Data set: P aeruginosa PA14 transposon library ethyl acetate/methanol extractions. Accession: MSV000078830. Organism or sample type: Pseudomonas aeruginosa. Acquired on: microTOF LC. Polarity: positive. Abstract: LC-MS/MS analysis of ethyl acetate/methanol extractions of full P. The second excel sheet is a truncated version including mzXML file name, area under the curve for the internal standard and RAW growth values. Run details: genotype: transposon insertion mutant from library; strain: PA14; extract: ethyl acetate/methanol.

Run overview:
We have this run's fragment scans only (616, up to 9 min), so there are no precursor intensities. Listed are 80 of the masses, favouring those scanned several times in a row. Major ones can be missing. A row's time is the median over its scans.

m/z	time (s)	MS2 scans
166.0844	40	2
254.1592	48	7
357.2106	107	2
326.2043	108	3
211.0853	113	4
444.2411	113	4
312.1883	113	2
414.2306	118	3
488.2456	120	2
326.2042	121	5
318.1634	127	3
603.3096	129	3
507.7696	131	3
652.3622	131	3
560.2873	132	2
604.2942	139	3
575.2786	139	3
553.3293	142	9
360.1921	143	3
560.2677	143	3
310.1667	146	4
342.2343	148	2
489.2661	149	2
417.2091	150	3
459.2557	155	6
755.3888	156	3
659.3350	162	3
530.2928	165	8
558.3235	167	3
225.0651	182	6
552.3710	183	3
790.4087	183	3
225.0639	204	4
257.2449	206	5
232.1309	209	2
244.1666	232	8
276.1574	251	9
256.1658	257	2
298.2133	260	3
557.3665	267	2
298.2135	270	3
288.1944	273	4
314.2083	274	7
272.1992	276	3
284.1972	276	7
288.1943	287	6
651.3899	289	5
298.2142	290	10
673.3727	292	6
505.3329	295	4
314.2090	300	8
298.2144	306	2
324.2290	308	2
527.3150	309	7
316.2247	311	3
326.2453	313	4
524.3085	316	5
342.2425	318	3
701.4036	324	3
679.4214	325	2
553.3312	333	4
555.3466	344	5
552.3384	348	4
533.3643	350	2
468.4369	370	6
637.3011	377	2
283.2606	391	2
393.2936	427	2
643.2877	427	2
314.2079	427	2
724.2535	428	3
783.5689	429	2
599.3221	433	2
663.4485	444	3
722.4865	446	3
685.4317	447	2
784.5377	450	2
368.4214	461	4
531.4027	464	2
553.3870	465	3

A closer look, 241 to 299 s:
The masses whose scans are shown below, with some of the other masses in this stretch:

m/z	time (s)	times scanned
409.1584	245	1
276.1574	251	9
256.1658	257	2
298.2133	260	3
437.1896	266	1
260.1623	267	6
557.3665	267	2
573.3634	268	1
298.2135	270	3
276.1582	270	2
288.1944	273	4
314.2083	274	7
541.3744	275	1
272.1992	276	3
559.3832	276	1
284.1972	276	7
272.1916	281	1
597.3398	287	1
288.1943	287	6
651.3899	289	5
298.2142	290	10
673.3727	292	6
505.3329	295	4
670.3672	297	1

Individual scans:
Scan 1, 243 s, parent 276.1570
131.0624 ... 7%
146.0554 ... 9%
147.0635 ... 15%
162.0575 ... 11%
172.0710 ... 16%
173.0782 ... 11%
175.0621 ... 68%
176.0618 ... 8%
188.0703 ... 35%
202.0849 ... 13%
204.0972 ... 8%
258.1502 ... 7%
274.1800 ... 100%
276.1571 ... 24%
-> Ion formula C16H22NO3+; adduct and structure open.

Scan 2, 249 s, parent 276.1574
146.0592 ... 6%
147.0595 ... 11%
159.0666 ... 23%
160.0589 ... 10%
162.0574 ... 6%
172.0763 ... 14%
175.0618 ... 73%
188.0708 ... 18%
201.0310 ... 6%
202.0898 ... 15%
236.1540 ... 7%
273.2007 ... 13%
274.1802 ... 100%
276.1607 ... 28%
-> Ion formula C16H22NO3+; adduct and structure open.

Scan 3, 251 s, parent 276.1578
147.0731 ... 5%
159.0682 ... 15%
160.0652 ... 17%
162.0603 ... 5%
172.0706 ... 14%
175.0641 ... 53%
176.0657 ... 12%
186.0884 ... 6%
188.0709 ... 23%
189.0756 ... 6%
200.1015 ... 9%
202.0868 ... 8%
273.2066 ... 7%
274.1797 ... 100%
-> Best ion formula, uncertain: C16H22NO3+. This scan alone may not settle the call. Much of the strong signal is not assigned to this ion.

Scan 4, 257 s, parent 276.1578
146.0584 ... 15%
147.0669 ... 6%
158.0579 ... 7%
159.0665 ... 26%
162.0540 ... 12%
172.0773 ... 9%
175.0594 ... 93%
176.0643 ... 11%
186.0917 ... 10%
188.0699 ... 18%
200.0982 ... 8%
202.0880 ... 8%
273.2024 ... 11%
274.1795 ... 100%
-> Ion formula C16H22NO3+; adduct and structure open. Much of the strong signal is not assigned to this ion.

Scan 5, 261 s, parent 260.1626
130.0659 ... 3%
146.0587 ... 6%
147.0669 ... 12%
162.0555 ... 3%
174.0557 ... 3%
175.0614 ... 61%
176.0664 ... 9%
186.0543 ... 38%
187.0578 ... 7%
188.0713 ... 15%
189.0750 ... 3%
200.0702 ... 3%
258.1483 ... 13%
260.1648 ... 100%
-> C16H22NO2+; most likely C16H21NO2 as [M+H]+. No structure assigned. Confidence 0.77.
Annotated peaks: m/z 130.0659 C9H8N+; m/z 146.0587 C9H8NO+; m/z 162.0555 C9H8NO2+ loss of C7H14; m/z 174.0557 C10H8NO2+ loss of C6H14; m/z 188.0713 C11H10NO2+ loss of C5H12; m/z 260.1648 precursor
Candidates for C16H21NO2 [M+H]+, with the chance of each: 38% 2-heptyl-3-hydroxy-4(1H)-Quinolone, CCCCCCCc1nc2ccccc2c(O)c1O; 62% not listed

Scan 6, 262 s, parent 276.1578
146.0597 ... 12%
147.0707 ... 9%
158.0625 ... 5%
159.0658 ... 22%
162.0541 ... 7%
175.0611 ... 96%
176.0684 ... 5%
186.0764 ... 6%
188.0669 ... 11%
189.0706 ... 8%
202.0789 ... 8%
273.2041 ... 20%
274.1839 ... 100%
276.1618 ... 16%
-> Ion formula C16H22NO3+; adduct and structure open. This scan alone may not settle the call. Much of the strong signal is not assigned to this ion.

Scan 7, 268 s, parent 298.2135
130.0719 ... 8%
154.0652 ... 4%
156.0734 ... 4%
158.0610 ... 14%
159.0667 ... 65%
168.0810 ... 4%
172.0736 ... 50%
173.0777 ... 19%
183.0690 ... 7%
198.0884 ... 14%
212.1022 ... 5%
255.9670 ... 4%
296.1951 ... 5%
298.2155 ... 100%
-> Tentatively CCCCCCCCC=CCc1cc(=O)c2ccccc2[nH]1 or a related isomer (C20H27NO, [M+H]+). Confidence 0.51. Likely class: Quinolines and derivatives.
Annotated peaks: m/z 154.0652 C11H8N+; m/z 158.0610 C10H8NO+; m/z 168.0810 C12H10N+; m/z 172.0736 C11H10NO+; m/z 298.2155 precursor

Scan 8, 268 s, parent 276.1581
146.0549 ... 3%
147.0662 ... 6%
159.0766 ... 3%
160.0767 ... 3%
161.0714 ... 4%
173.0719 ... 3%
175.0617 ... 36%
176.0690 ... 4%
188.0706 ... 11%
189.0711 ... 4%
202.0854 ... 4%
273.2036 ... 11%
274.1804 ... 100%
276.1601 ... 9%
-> Ion formula C16H22NO3+; adduct and structure open. Much of the strong signal is not assigned to this ion.

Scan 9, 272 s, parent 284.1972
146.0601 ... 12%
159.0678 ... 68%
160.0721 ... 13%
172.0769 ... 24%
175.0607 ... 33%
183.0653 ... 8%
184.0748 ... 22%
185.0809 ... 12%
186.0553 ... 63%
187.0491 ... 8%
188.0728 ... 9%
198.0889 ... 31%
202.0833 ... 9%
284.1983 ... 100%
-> Likely calcium adduct ion: CaC13H30N3O+. Confidence 0.91.

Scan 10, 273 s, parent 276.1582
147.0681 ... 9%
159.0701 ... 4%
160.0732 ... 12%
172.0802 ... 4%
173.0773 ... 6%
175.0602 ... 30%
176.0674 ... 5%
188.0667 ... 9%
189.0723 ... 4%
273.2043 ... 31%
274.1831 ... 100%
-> Best ion formula, uncertain: C16H22NO3+. This scan alone may not settle the call. Much of the strong signal is not assigned to this ion.

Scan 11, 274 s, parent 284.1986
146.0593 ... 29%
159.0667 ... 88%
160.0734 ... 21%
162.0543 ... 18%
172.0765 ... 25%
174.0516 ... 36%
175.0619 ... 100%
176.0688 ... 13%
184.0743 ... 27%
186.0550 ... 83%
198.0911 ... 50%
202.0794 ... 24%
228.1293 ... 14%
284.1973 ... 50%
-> C19H26NO+; most likely C19H25NO as [M+H]+. No structure assigned. Much of the strong signal is not assigned to this ion.

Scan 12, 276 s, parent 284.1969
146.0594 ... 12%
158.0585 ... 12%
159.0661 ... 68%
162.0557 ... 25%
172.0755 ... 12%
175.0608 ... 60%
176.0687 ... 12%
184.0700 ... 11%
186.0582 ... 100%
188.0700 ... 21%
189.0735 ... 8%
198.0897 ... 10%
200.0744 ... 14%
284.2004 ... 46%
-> Likely calcium adduct ion: CaC13H30N3O+. Confidence 0.91.

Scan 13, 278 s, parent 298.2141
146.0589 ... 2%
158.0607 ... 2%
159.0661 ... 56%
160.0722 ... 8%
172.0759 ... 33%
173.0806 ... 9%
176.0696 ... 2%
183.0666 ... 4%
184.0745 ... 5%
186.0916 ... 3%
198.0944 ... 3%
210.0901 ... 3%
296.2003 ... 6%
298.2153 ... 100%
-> Tentatively CCCCCCCCC=CCc1cc(=O)c2ccccc2[nH]1 or a related isomer (C20H27NO, [M+H]+). Confidence 0.51. Likely class: Quinolines and derivatives.
Annotated peaks: m/z 158.0607 C10H8NO+; m/z 172.0759 C11H10NO+; m/z 186.0916 C12H12NO+; m/z 298.2153 precursor

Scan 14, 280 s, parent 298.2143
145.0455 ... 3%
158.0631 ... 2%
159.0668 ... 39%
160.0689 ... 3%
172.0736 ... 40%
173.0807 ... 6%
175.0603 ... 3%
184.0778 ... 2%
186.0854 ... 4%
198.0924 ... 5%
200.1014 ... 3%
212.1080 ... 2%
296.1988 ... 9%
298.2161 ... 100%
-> Tentatively CCCCCCCCC=CCc1cc(=O)c2ccccc2[nH]1 or a related isomer (C20H27NO, [M+H]+). Confidence 0.51. Likely class: Quinolines and derivatives.
Annotated peaks: m/z 172.0736 C11H10NO+; m/z 184.0778 C12H10NO+; m/z 198.0924 C13H12NO+; m/z 212.1080 C14H14NO+ loss of C6H14; m/z 298.2161 precursor

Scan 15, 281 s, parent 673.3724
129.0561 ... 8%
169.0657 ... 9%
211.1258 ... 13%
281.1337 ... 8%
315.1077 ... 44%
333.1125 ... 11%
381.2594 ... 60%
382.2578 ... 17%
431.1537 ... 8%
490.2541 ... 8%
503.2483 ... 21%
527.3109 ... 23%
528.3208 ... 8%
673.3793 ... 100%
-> Best ion formula, uncertain: C32H58NaO13+. This scan alone may not settle the call. Confidence 0.65.
Annotated peaks: m/z 129.0561 C6H9O3+; m/z 169.0657 C12H9O+; m/z 431.1537 C17H28NaO11+; m/z 527.3109 C24H47O12+; m/z 673.3793 precursor
Candidates for C32H58O13 [M+Na]+, with the chance of each: 21% Rha-Rha-C10-C10, CCCCCCCC(CC(=O)O)OC(=O)CC(CCCCCCC)OC1OC(C)C(O)C(O)C1OC1OC(C)C(O)C(O)C1O; 6% CCCCCCCC(CC(=O)O)OC(=O)CC(CCCCCCC)OC1OC(C)C(O)C(OC2OC(C)C(O)C(O)C2O)C1O; 4% CCCCCC(C)C(CC(=O)O)OC(=O)CC(OC1OC(C)C(O)C(O)C1OC1OC(C)C(O)C(O)C1O)C(C)CCCCC; 69% not listed

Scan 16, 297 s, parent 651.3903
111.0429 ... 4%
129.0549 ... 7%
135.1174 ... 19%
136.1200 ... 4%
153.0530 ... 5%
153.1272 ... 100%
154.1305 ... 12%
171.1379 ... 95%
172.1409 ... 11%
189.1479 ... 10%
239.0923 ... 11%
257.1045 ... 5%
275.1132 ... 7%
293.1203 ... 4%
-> Tentatively Rha-Rha-C10-C10, CCCCCCCC(CC(=O)O)OC(=O)CC(CCCCCCC)OC1OC(C)C(O)C(O)C1OC1OC(C)C(O)C(O)C1O or a related isomer (C32H58O13, [M+H]+). Confidence 0.62. Likely class: Fatty Acyls.
Annotated peaks: m/z 111.0429 C6H7O2+; m/z 129.0549 C6H9O3+; m/z 135.1174 C10H15+; m/z 153.0530 C8H9O3+; m/z 153.1272 C10H17O+; m/z 171.1379 C10H19O2+; m/z 189.1479 C10H21O3+; m/z 239.0923 C12H15O5+; m/z 257.1045 C12H17O6+; m/z 275.1132 C12H19O7+

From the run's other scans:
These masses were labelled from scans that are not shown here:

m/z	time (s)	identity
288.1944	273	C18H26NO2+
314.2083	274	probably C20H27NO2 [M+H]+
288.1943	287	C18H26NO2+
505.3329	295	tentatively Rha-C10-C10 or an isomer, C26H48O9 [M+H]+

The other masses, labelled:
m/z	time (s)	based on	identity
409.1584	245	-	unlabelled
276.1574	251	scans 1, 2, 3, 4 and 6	probably C16H22NO3+
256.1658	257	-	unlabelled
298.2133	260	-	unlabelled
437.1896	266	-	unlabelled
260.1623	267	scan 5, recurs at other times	probably C16H21NO2 [M+H]+ (perhaps background, or a peak's tail)
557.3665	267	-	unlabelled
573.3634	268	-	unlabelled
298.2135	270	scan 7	tentatively CCCCCCCCC=CCc1cc(=O)c2ccccc2[nH]1 or an isomer, C20H27NO [M+H]+
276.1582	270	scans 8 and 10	probably C16H22NO3+ (the spectrum may be mixed)
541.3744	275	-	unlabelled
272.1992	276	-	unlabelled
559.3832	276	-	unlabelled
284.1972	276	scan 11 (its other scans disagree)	probably C19H25NO [M+H]+ (the spectrum may be mixed)
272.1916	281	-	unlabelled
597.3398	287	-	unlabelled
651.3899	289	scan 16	tentatively Rha-Rha-C10-C10 or an isomer, C32H58O13 [M+H]+
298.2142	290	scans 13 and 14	tentatively CCCCCCCCC=CCc1cc(=O)c2ccccc2[nH]1 or an isomer, C20H27NO [M+H]+
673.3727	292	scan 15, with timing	probably [M+Na]+ of the molecule that gives 651.3899 (tentatively Rha-Rha-C10-C10 or an isomer)
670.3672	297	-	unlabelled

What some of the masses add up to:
- At 289 s, 2 masses probably come from one molecule, tentatively Rha-Rha-C10-C10 or an isomer (C32H58O13): 651.3899 [M+H]+ and 673.3727 [M+Na]+.